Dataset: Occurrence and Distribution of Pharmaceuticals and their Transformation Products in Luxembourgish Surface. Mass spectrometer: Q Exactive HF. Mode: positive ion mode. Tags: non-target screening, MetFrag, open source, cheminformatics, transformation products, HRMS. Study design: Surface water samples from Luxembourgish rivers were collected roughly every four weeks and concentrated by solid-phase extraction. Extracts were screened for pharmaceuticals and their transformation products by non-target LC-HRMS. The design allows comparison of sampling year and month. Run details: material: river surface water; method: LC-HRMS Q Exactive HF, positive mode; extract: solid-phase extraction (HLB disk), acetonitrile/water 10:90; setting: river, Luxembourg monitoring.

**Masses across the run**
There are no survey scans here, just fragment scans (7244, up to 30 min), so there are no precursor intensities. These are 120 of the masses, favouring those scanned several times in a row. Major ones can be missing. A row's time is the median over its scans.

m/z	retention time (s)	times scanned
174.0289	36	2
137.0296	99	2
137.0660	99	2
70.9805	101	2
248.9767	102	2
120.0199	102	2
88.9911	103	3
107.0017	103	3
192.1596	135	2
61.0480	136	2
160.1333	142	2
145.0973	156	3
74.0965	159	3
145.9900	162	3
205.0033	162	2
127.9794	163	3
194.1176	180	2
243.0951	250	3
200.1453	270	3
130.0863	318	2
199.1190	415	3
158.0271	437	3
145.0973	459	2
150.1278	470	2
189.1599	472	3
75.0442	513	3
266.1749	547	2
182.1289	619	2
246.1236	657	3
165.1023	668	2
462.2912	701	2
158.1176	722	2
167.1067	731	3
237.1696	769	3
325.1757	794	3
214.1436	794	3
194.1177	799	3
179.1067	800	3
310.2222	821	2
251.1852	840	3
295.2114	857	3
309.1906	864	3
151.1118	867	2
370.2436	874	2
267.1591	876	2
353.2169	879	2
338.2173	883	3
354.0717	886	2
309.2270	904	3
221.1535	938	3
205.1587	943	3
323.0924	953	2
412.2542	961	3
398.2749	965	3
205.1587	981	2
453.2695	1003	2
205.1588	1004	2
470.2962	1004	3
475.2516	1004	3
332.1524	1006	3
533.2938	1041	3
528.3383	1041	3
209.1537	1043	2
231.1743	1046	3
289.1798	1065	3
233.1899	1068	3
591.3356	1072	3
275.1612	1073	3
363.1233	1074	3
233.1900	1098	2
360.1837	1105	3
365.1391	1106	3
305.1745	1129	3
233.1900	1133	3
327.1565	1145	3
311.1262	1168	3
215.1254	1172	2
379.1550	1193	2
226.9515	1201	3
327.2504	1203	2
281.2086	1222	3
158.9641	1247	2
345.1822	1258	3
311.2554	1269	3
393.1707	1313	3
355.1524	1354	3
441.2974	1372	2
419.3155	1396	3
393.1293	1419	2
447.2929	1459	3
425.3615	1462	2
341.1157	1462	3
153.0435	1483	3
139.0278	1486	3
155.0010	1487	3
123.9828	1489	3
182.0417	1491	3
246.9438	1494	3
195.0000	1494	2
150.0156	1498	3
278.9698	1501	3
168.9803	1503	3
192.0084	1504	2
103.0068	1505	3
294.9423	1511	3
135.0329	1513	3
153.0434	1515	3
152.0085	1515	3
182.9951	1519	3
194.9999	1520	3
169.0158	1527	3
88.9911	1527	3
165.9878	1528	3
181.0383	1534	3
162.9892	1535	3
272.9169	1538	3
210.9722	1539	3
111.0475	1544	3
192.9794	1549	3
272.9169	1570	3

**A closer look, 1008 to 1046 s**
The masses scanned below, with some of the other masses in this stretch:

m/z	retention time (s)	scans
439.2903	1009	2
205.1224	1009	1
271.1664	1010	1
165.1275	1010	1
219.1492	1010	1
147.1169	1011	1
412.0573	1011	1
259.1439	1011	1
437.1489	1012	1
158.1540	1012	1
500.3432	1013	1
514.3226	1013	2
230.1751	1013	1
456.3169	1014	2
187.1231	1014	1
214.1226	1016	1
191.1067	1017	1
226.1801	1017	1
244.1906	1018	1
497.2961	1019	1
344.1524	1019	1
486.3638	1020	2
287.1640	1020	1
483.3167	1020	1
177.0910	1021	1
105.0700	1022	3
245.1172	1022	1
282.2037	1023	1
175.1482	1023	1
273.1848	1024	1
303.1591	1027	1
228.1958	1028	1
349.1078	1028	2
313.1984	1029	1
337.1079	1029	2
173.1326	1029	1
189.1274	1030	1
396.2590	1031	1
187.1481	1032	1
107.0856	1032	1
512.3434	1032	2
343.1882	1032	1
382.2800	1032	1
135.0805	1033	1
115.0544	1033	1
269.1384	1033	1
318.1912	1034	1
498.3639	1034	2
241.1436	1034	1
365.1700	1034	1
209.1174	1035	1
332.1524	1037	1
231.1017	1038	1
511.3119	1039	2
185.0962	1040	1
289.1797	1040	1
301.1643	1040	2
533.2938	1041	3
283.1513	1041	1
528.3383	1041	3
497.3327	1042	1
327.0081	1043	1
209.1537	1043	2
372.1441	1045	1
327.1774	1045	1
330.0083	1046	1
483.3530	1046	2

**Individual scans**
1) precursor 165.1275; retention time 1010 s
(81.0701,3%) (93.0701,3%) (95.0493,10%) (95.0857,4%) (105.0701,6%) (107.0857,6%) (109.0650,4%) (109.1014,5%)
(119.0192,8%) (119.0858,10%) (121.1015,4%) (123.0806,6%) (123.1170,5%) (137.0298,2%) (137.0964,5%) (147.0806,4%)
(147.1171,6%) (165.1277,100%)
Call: Composition C11H17O+; not identified further.
Assigned peaks:
  165.1277 precursor
  147.1171 C11H15+ loss of H2O
  137.0964 C9H13O+ loss of C2H4
  123.1170 C9H15+ loss of C2H2O
  123.0806 C8H11O+ loss of C3H6
  121.1015 C9H13+ loss of C2H4O
  119.0858 C9H11+ loss of C2H6O
  109.1014 C8H13+ loss of C3H4O
  109.0650 C7H9O+ loss of C4H8
  107.0857 C8H11+ loss of C3H6O
  105.0701 C8H9+ loss of C3H8O
  95.0857 C7H11+ loss of C4H6O
  95.0493 C6H7O+ loss of C5H10
  93.0701 C7H9+ loss of C4H8O
  81.0701 C6H9+ loss of C5H8O

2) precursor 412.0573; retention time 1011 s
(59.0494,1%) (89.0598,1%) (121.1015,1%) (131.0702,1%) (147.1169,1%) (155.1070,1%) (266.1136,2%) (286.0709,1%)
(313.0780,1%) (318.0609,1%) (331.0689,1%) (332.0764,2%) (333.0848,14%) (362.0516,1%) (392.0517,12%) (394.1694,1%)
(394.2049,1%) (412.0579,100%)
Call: C17H13F3N3O4S+; most likely C17H12F3N3O4S as [M+H]+. No structure assigned. Likely class: Azoles.
Candidates for C17H12F3N3O4S [M+H]+, with the chance of each:
  Carboxylic acid celecoxib, NS(=O)(=O)c1ccc(-n2nc(C(F)(F)F)cc2-c2ccc(C(=O)O)cc2)cc1 0.44
  other 0.56
Assigned peaks:
  412.0579 precursor
  392.0517 C17H12F2N3O4S+ loss of HF
  333.0848 C17H12F3N2O2+ loss of HNO2S
  332.0764 C17H11F3N2O2+•
  331.0689 C17H10F3N2O2+ loss of H3NO2S
  318.0609 C16H13FNO3S+ loss of CF2N2O
  286.0709 C16H13FNOS+
  59.0494 C3H7O+

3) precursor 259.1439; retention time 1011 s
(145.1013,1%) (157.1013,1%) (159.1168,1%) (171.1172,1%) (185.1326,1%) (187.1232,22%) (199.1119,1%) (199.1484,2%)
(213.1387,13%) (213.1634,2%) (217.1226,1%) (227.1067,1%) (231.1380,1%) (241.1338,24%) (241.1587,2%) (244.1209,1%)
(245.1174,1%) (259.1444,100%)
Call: C15H19N2O2+; most likely C15H18N2O2 as [M+H]+. No structure assigned.
Assigned peaks:
  259.1444 precursor
  241.1338 C15H17N2O+ loss of H2O
  217.1226 C14H17O2+ loss of CH2N2
  213.1387 C14H17N2+ loss of CH2O2
  199.1119 C14H15O+ loss of CH4N2O
  187.1232 C12H15N2+ loss of C3H4O2
  185.1326 C14H17+ loss of CH2N2O2
  171.1172 C13H15+ loss of C2H4N2O2
  159.1168 C12H15+
  157.1013 C12H13+
  145.1013 C11H13+

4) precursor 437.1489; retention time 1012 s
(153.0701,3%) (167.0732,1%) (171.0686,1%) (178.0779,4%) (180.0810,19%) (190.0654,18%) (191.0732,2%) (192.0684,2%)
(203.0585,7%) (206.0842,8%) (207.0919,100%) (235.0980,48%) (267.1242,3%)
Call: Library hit: Losartan carboxylic acid; C22H21ClN6O2; [M+H]+; CCCCc1nc(Cl)c(C(=O)O)n1Cc1ccc(-c2ccccc2-c2nn[nH]n2)cc1. Compound class: Benzene and substituted derivatives.
Assigned peaks:
  235.0980 C14H11N4+
  207.0919 C14H11N2+
  203.0585 C8H12ClN2O2+
  190.0654 C14H8N+
  180.0810 C13H10N+
  171.0686 C8H12ClN2+
  153.0701 C12H9+

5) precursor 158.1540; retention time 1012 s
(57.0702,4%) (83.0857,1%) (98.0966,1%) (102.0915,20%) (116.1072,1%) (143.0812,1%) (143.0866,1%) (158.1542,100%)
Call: C9H20NO+; most likely C9H19NO as [M+H]+. No structure assigned.
Assigned peaks:
  158.1542 precursor
  116.1072 C6H14NO+ loss of C3H6
  102.0915 C5H12NO+ loss of C4H8
  83.0857 C6H11+ loss of C3H9NO
  57.0702 C4H9+

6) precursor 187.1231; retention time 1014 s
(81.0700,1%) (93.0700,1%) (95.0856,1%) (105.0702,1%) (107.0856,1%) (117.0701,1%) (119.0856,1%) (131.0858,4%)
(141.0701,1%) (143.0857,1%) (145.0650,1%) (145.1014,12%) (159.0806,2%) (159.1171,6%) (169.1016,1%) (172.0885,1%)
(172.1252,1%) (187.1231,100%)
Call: Composition C12H15N2+; not identified further.
Assigned peaks:
  187.1231 precursor
  145.1014 C11H13+ loss of CH2N2
  143.0857 C11H11+ loss of CH4N2
  141.0701 C11H9+ loss of CH6N2
  131.0858 C10H11+ loss of C2H4N2
  119.0856 C9H11+ loss of C3H4N2
  117.0701 C9H9+ loss of C3H6N2
  107.0856 C8H11+ loss of C4H4N2
  105.0702 C8H9+ loss of C4H6N2
  95.0856 C7H11+ loss of C5H4N2
  93.0700 C7H9+ loss of C5H6N2
  81.0700 C6H9+

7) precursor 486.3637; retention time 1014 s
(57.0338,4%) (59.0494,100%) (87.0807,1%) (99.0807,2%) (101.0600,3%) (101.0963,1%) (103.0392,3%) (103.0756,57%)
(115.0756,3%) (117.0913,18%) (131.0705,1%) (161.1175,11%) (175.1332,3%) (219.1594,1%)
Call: C23H52NO9+; most likely C23H48O9 as [M+NH4]+. No structure assigned. Likely class: Organooxygen compounds.
Candidates for C23H48O9 [M+NH4]+, with the chance of each:
  CC(O)COC(C)COC(C)COC(C)COC(C)COC(C)COC(C)COCCO (in silico) 0.09
  CC(CO)OCC(C)OCC(C)OCC(C)OCC(C)OCC(C)OCC(C)OCCO (in silico) 0.03
  other 0.88
Assigned peaks:
  161.1175 C8H17O3+
  117.0913 C6H13O2+
  103.0756 C5H11O2+
  59.0494 C3H7O+
  57.0338 C3H5O+

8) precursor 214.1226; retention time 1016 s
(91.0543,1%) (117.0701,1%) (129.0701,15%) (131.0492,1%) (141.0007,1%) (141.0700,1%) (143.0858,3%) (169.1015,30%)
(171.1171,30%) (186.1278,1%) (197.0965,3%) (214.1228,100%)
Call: Composition C14H16NO+; not identified further.
Assigned peaks:
  214.1228 precursor
  197.0965 C14H13O+ loss of NH3
  171.1171 C13H15+ loss of HNCO
  169.1015 C13H13+ loss of CH3NO
  143.0858 C11H11+ loss of C3H5NO
  141.0700 C11H9+ loss of C3H7NO
  129.0701 C10H9+ loss of C4H7NO
  91.0543 C7H7+

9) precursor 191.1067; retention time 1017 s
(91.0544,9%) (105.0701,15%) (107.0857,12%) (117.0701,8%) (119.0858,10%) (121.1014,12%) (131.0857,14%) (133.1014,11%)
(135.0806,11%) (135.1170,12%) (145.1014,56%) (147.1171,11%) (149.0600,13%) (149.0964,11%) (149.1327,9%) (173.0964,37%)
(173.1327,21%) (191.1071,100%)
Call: Composition C12H15O2+; not identified further.
Assigned peaks:
  191.1071 precursor
  173.0964 C12H13O+ loss of H2O
  149.0964 C10H13O+ loss of C2H2O
  149.0600 C9H9O2+ loss of C3H6
  147.1171 C11H15+ loss of CO2
  145.1014 C11H13+ loss of CH2O2
  135.1170 C10H15+ loss of C2O2
  135.0806 C9H11O+ loss of C3H4O
  133.1014 C10H13+ loss of C2H2O2
  131.0857 C10H11+ loss of C2H4O2
  121.1014 C9H13+ loss of C3H2O2
  119.0858 C9H11+ loss of C3H4O2
  117.0701 C9H9+ loss of C3H6O2
  107.0857 C8H11+ loss of C4H4O2
  105.0701 C8H9+ loss of C4H6O2
  91.0544 C7H7+

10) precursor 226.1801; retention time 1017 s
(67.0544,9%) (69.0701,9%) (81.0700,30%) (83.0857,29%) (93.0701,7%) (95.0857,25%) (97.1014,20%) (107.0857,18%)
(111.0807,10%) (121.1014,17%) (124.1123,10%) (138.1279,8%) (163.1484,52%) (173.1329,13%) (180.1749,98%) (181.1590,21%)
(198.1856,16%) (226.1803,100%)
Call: Composition C13H24NO2+; not identified further.
Assigned peaks:
  226.1803 precursor
  198.1856 C12H24NO+ loss of CO
  181.1590 C12H21O+ loss of CH3NO
  180.1749 C12H22N+ loss of CH2O2
  173.1329 C13H17+ loss of 2 H2O + NH3
  163.1484 C12H19+ loss of CH5NO2
  138.1279 C9H16N+ loss of C4H8O2
  124.1123 C8H14N+
  121.1014 C9H13+
  111.0807 C7H11O+
  107.0857 C8H11+
  97.1014 C7H13+
  95.0857 C7H11+
  93.0701 C7H9+
  83.0857 C6H11+
  81.0700 C6H9+
  69.0701 C5H9+
  67.0544 C5H7+

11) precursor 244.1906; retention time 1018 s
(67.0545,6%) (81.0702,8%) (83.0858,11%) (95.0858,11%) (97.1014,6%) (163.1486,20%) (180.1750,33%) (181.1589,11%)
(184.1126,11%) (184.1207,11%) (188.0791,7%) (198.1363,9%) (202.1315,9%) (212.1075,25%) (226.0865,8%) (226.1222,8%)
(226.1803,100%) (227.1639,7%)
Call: C13H26NO3+; most likely C13H25NO3 as [M+H]+. No structure assigned.
Assigned peaks:
  227.1639 C13H23O3+ loss of NH3
  226.1803 C13H24NO2+ loss of H2O
  181.1589 C12H21O+ loss of CH5NO2
  180.1750 C12H22N+ loss of CH2O2 + H2O
  163.1486 C12H19+
  97.1014 C7H13+
  95.0858 C7H11+
  83.0858 C6H11+
  81.0702 C6H9+
  67.0545 C5H7+

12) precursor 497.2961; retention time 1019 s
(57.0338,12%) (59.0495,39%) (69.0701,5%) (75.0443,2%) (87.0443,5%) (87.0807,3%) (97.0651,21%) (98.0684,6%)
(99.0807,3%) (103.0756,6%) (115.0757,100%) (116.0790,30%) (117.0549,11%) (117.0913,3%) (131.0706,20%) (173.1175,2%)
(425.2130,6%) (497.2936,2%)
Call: Composition C23H45O11+; not identified further. This ion alone may not settle the call.
Assigned peaks:
  497.2936 precursor
  131.0706 C6H11O3+
  117.0549 C5H9O3+
  115.0757 C6H11O2+
  103.0756 C5H11O2+
  97.0651 C6H9O+
  87.0443 C4H7O2+
  69.0701 C5H9+
  59.0495 C3H7O+
  57.0338 C3H5O+

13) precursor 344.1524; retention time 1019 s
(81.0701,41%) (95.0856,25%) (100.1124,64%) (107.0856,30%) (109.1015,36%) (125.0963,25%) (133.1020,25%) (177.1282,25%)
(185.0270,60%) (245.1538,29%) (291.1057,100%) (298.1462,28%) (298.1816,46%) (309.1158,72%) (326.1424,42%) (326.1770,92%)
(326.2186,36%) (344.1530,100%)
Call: Precursor loses H2O to 326.1424, H2O + NH3 to 309.1158, CH2O2 to 298.1462. Low-mass fragments fit 133.1020 C10H13+, 125.0963 C8H13O+, 109.1015 C8H13+, 107.0856 C8H11+, 100.1124 C6H14N+, 95.0856 C7H11+, 81.0701 C6H9+.

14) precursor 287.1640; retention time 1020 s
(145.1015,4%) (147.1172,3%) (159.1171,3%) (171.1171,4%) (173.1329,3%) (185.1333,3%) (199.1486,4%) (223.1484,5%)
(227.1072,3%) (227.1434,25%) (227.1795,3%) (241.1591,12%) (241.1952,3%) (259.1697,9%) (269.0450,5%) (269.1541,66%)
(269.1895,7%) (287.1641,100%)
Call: Composition C18H23O3+; not identified further.
Assigned peaks:
  287.1641 precursor
  269.1541 C18H21O2+ loss of H2O
  259.1697 C17H23O2+ loss of CO
  241.1591 C17H21O+ loss of CH2O2
  227.1434 C16H19O+ loss of C2H4O2
  227.1072 C15H15O2+ loss of C3H8O
  223.1484 C17H19+ loss of CH2O2 + H2O
  199.1486 C15H19+ loss of C3H4O3
  185.1333 C14H17+
  173.1329 C13H17+
  171.1171 C13H15+
  159.1171 C12H15+
  147.1172 C11H15+
  145.1015 C11H13+

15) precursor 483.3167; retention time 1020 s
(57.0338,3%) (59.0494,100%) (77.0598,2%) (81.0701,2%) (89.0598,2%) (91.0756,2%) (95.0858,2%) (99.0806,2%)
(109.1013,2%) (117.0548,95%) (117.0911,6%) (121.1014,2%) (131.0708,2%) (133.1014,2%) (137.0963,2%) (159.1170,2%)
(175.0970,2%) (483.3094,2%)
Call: Best ion formula, uncertain: C23H47O10+.
Candidates for C23H46O10 [M+H]+, with the chance of each:
  CC(CO)OCC(C)OCC(C)OCC(C)OCC(C)OCC(C)OCC(C)OCC(=O)O (in silico) 0.09
  CC(O)COC(C)COC(C)COC(C)COC(C)COC(C)COC(C)COCC(=O)O (in silico) 0.03
  other 0.88
Assigned peaks:
  117.0911 C6H13O2+
  117.0548 C5H9O3+
  59.0494 C3H7O+

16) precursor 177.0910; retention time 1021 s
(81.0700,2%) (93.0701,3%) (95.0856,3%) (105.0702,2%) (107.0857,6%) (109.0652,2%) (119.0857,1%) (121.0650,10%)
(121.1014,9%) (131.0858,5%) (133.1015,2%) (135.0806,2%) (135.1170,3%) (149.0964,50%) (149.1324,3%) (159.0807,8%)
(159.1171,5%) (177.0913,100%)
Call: Composition C11H13O2+; not identified further.
Assigned peaks:
  177.0913 precursor
  159.0807 C11H11O+ loss of H2O
  149.0964 C10H13O+ loss of CO
  135.0806 C9H11O+ loss of C2H2O
  133.1015 C10H13+ loss of CO2
  131.0858 C10H11+ loss of CH2O2
  121.1014 C9H13+ loss of C2O2
  121.0650 C8H9O+ loss of C3H4O
  107.0857 C8H11+ loss of C3H2O2
  95.0856 C7H11+ loss of C4H2O2
  93.0701 C7H9+ loss of C4H4O2

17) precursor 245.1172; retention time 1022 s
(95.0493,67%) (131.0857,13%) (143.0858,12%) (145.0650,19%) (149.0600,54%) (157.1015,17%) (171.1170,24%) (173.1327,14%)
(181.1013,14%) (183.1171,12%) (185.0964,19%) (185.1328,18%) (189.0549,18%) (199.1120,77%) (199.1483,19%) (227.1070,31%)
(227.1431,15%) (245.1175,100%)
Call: Composition C15H17O3+; not identified further.
Assigned peaks:
  245.1175 precursor
  227.1070 C15H15O2+ loss of H2O
  199.1120 C14H15O+ loss of CH2O2
  189.0549 C11H9O3+ loss of C4H8
  185.0964 C13H13O+ loss of C2H4O2
  183.1171 C14H15+ loss of CH2O3
  181.1013 C14H13+ loss of CH2O2 + H2O
  173.1327 C13H17+ loss of C2O3
  171.1170 C13H15+ loss of C2H2O3
  157.1015 C12H13+ loss of C3H4O3
  149.0600 C9H9O2+ loss of C6H8O
  145.0650 C10H9O+
  143.0858 C11H11+
  131.0857 C10H11+
  95.0493 C6H7O+

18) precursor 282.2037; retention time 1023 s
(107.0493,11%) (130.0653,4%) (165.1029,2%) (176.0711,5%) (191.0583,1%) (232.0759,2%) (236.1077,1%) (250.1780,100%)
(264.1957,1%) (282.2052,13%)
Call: Precursor loses CH4O to 250.1780.

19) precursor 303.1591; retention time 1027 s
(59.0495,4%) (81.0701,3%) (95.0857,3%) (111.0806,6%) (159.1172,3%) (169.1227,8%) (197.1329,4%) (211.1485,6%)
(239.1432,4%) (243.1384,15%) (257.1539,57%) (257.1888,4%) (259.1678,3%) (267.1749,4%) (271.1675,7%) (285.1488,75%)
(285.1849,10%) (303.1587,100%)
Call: Composition C18H23O4+; not identified further.
Assigned peaks:
  303.1587 precursor
  285.1488 C18H21O3+ loss of H2O
  257.1539 C17H21O2+ loss of CH2O2
  243.1384 C16H19O2+ loss of C2H4O2
  239.1432 C17H19O+ loss of CH2O2 + H2O
  211.1485 C16H19+ loss of C2H4O4
  197.1329 C15H17+
  169.1227 C10H17O2+
  159.1172 C12H15+
  111.0806 C7H11O+
  95.0857 C7H11+
  59.0495 C3H7O+

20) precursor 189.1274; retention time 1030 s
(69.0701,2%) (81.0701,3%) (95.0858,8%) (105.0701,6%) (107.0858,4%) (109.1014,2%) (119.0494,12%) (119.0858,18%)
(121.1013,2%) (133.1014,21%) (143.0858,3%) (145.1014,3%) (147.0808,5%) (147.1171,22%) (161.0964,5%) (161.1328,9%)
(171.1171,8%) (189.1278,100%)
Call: Composition C13H17O+; not identified further.
Assigned peaks:
  189.1278 precursor
  171.1171 C13H15+ loss of H2O
  161.1328 C12H17+ loss of CO
  161.0964 C11H13O+ loss of C2H4
  147.1171 C11H15+ loss of C2H2O
  147.0808 C10H11O+ loss of C3H6
  145.1014 C11H13+ loss of C2H4O
  143.0858 C11H11+ loss of C2H6O
  133.1014 C10H13+ loss of C3H4O
  121.1013 C9H13+ loss of C4H4O
  119.0858 C9H11+ loss of C4H6O
  119.0494 C8H7O+ loss of C5H10
  109.1014 C8H13+ loss of C5H4O
  107.0858 C8H11+ loss of C5H6O
  105.0701 C8H9+ loss of C5H8O
  95.0858 C7H11+ loss of C6H6O
  81.0701 C6H9+
  69.0701 C5H9+

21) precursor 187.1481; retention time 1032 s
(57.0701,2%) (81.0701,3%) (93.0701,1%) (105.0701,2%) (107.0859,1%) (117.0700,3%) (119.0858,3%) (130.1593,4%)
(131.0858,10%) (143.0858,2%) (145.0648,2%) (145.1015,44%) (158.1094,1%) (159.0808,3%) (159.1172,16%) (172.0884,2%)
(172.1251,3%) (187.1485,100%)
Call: Composition C14H19+; not identified further.
Assigned peaks:
  187.1485 precursor
  159.1172 C12H15+ loss of C2H4
  145.1015 C11H13+ loss of C3H6
  143.0858 C11H11+ loss of C3H8
  131.0858 C10H11+ loss of C4H8
  119.0858 C9H11+ loss of C5H8
  117.0700 C9H9+ loss of C5H10
  105.0701 C8H9+ loss of C6H10
  81.0701 C6H9+

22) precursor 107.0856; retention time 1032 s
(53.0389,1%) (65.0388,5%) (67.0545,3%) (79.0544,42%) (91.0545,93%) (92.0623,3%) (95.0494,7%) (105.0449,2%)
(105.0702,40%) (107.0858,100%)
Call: Composition C8H11+; not identified further.
Assigned peaks:
  107.0858 precursor
  91.0545 C7H7+ loss of CH4
  79.0544 C6H7+ loss of C2H4
  65.0388 C5H5+ loss of C3H6

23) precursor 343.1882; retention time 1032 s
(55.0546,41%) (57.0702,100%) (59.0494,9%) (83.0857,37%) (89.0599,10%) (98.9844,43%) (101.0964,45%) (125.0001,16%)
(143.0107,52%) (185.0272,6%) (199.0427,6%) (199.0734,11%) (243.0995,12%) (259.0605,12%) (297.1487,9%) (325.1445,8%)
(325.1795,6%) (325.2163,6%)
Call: C14H32O7P+; most likely C14H31O7P as [M+H]+. No structure assigned. Likely class: Organic phosphoric acids and derivatives.
Assigned peaks:
  243.0995 C8H20O6P+
  199.0734 C6H16O5P+
  143.0107 C2H8O5P+
  125.0001 C2H6O4P+
  101.0964 C6H13O+
  98.9844 H4O4P+
  89.0599 C4H9O2+
  83.0857 C6H11+
  59.0494 C3H7O+
  57.0702 C4H9+
  55.0546 C4H7+

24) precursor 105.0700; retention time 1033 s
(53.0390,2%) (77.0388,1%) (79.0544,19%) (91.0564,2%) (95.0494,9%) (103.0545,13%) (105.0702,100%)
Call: Composition C8H9+; not identified further.
Assigned peaks:
  105.0702 precursor
  79.0544 C6H7+ loss of C2H2
  77.0388 C6H5+ loss of C2H4
  53.0390 C4H5+ loss of C4H4

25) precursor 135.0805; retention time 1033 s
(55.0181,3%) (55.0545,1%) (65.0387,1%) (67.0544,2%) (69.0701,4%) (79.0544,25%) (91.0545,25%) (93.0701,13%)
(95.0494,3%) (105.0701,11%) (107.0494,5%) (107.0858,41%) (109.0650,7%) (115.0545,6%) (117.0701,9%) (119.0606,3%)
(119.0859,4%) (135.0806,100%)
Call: Composition C9H11O+; not identified further.
Assigned peaks:
  135.0806 precursor
  117.0701 C9H9+ loss of H2O
  109.0650 C7H9O+ loss of C2H2
  107.0858 C8H11+ loss of CO
  107.0494 C7H7O+ loss of C2H4
  105.0701 C8H9+ loss of CH2O
  95.0494 C6H7O+ loss of C3H4
  93.0701 C7H9+ loss of C2H2O
  91.0545 C7H7+ loss of C2H4O
  79.0544 C6H7+ loss of C3H4O
  69.0701 C5H9+ loss of C4H2O
  55.0181 C3H3O+ loss of C6H8

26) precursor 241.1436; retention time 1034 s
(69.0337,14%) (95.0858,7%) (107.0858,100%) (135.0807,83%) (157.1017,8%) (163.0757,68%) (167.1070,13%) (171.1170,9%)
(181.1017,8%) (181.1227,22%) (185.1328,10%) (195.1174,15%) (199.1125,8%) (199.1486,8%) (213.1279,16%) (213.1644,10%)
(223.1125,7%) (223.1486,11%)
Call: C13H21O4+; most likely C13H20O4 as [M+H]+. No structure assigned.
Assigned peaks:
  181.1227 C11H17O2+ loss of C2H4O2
  167.1070 C10H15O2+ loss of C3H6O2
  163.0757 C10H11O2+
  157.1017 C12H13+
  135.0807 C9H11O+
  107.0858 C8H11+
  95.0858 C7H11+
  69.0337 C4H5O+

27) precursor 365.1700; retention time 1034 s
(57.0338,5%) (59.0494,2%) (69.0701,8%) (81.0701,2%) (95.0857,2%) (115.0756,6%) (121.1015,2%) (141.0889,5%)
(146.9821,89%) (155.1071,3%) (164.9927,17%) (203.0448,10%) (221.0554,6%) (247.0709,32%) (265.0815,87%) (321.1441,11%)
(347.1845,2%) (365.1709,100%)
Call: Appears at about the same time as scan 23, and the two masses fit one molecule, C14H31O7P, as [M+H]+ there and [M+Na]+ here. [M+Na]+ of C14H31O7P, probably bis(2-butoxyethyl) 2-hydroxyethyl phosphate, CCCCOCCOP(=O)(OCCO)OCCOCCCC. Likely class: Organic phosphoric acids and derivatives.
Candidates for C14H31O7P [M+Na]+, with the chance of each:
  bis(2-butoxyethyl) 2-hydroxyethyl phosphate, CCCCOCCOP(=O)(OCCO)OCCOCCCC 0.73
  other 0.27
Assigned peaks:
  365.1709 precursor
  321.1441 C12H27NaO6P+ loss of C2H4O
  265.0815 C8H19NaO6P+
  247.0709 C8H17NaO5P+
  221.0554 C6H15NaO5P+
  203.0448 C6H13NaO4P+
  164.9927 C2H7NaO5P+
  146.9821 C2H5NaO4P+
  141.0889 C6H14NaO2+
  115.0756 C6H11O2+
  69.0701 C5H9+
  57.0338 C3H5O+

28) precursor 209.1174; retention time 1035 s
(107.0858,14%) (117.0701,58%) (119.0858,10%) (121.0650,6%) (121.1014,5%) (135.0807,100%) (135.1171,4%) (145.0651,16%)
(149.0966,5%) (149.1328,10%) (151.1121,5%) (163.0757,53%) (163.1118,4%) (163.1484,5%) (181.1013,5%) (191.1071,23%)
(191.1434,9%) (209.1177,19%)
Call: Composition C12H17O3+; not identified further.
Assigned peaks:
  209.1177 precursor
  191.1071 C12H15O2+ loss of H2O
  163.1118 C11H15O+ loss of CH2O2
  163.0757 C10H11O2+ loss of C2H6O
  151.1121 C10H15O+ loss of C2H2O2
  149.0966 C10H13O+ loss of C2H4O2
  145.0651 C10H9O+
  135.1171 C10H15+ loss of C2H2O3
  135.0807 C9H11O+ loss of C3H6O2
  121.1014 C9H13+ loss of C3H4O3
  121.0650 C8H9O+ loss of C4H8O2
  119.0858 C9H11+ loss of C3H6O3
  117.0701 C9H9+ loss of C3H8O3
  107.0858 C8H11+

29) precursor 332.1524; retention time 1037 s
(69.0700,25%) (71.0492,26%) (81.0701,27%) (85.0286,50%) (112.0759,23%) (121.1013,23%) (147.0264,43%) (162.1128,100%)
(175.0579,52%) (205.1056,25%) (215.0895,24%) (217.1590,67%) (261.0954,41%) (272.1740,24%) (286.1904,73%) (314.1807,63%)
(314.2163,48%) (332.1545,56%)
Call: Best ion formula, uncertain: C15H26NO5S+.
Assigned peaks:
  332.1545 precursor
  261.0954 C15H17O2S+
  215.0895 C14H15S+
  205.1056 C13H17S+
  175.0579 C11H11S+
  162.1128 C7H16NO3+
  147.0264 C9H7S+
  121.1013 C9H13+
  112.0759 C6H10NO+
  85.0286 C4H5O2+
  81.0701 C6H9+
  71.0492 C4H7O+
  69.0700 C5H9+

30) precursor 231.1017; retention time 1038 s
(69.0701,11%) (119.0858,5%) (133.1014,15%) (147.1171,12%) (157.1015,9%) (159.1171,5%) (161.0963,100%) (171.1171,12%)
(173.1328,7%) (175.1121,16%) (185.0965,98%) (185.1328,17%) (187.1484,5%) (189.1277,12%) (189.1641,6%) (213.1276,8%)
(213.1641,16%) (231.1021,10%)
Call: C14H15O3+; most likely C14H14O3 as [M+H]+. No structure assigned.
Assigned peaks:
  231.1021 precursor
  185.0965 C13H13O+ loss of CH2O2
  175.1121 C12H15O+ loss of C2O2
  161.0963 C11H13O+ loss of C3H2O2
  159.1171 C12H15+ loss of C2O3
  157.1015 C12H13+ loss of C2H2O3
  147.1171 C11H15+ loss of C3O3
  133.1014 C10H13+ loss of C4H2O3
  119.0858 C9H11+
  69.0701 C5H9+

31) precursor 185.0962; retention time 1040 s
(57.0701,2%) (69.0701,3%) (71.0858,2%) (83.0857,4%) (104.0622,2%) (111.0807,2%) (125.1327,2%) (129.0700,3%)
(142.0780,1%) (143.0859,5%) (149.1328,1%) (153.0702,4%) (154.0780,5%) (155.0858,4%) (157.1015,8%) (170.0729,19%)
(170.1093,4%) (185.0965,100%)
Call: Composition C13H13O+; not identified further.
Assigned peaks:
  185.0965 precursor
  170.0729 C12H10O+•
  157.1015 C12H13+ loss of CO
  155.0858 C12H11+ loss of CH2O
  154.0780 C12H10+•
  153.0702 C12H9+ loss of CH4O
  143.0859 C11H11+ loss of C2H2O
  129.0700 C10H9+ loss of C3H4O
  69.0701 C5H9+

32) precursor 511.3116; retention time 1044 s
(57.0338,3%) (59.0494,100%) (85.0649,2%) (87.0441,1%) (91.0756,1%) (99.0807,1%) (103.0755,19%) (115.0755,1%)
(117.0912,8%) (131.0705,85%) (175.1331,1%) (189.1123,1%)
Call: Composition C24H47O11+; not identified further.
Assigned peaks:
  131.0705 C6H11O3+
  117.0912 C6H13O2+
  103.0755 C5H11O2+
  59.0494 C3H7O+

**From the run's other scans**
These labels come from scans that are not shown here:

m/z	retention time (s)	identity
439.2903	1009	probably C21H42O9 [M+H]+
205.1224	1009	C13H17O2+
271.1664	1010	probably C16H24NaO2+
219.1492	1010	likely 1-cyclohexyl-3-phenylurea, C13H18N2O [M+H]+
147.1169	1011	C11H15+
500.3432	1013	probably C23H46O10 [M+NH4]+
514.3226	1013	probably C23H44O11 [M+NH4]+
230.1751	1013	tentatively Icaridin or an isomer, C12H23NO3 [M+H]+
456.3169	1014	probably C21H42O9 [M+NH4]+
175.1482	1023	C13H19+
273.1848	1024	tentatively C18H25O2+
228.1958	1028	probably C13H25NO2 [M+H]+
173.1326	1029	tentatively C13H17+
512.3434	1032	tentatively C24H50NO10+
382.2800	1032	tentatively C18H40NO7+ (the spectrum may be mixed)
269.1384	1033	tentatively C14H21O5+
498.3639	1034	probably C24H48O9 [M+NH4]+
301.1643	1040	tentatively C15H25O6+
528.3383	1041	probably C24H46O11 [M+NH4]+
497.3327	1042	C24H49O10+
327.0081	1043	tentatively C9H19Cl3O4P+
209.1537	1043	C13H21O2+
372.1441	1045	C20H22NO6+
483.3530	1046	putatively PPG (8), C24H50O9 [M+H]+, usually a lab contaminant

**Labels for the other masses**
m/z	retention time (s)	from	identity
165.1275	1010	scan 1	C11H17O+
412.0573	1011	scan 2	probably C17H12F3N3O4S [M+H]+
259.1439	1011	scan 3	probably C15H18N2O2 [M+H]+
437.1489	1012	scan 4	putatively Losartan carboxylic acid, C22H21ClN6O2 [M+H]+
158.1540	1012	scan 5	probably C9H19NO [M+H]+
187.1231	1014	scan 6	C12H15N2+
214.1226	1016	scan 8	C14H16NO+
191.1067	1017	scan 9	C12H15O2+
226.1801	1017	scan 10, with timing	probably [M+H-H2O]+ of the molecule that gives 244.1906 (C13H25NO3)
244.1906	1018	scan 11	probably C13H25NO3 [M+H]+
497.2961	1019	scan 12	probably C23H45O11+
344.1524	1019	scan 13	no label
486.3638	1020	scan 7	probably C23H48O9 [M+NH4]+
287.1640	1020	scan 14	C18H23O3+
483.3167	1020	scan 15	tentatively C23H47O10+
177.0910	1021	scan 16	C11H13O2+
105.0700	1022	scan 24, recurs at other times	C8H9+ (perhaps background, or a peak's tail)
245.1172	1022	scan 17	C15H17O3+
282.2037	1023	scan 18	no label
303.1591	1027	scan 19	C18H23O4+
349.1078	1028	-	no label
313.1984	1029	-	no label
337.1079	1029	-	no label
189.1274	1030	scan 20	C13H17O+
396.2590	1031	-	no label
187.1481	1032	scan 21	C14H19+
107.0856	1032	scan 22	C8H11+
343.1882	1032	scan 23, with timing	probably [M+H]+ of the molecule that gives 365.1700 (likely bis(2-butoxyethyl) 2-hydroxyethyl phosphate), usually a lab contaminant
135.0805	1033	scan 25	C9H11O+
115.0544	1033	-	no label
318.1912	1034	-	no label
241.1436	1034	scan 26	probably C13H20O4 [M+H]+
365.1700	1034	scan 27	likely bis(2-butoxyethyl) 2-hydroxyethyl phosphate, C14H31O7P [M+Na]+, usually a lab contaminant
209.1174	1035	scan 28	C12H17O3+
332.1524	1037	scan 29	tentatively C15H26NO5S+
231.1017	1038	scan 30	probably C14H14O3 [M+H]+
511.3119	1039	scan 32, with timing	probably [M+H]+ of the molecule that gives 528.3383 (C24H46O11)
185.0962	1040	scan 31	C13H13O+
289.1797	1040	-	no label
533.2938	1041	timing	probably [M+Na]+ of the molecule that gives 528.3383 (C24H46O11)
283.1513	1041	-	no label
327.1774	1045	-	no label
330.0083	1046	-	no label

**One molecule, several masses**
- At 1018 s, 2 masses probably come from one molecule, C13H25NO3: 244.1906 [M+H]+ and 226.1801 [M+H-H2O]+.
- At 1034 s, 2 masses probably come from one molecule, likely bis(2-butoxyethyl) 2-hydroxyethyl phosphate (C14H31O7P), usually a lab contaminant: 365.1700 [M+Na]+ and 343.1882 [M+H]+.
- At 1041 s, 3 masses probably come from one molecule, C24H46O11: 528.3383 [M+NH4]+, 511.3119 [M+H]+ and 533.2938 [M+Na]+.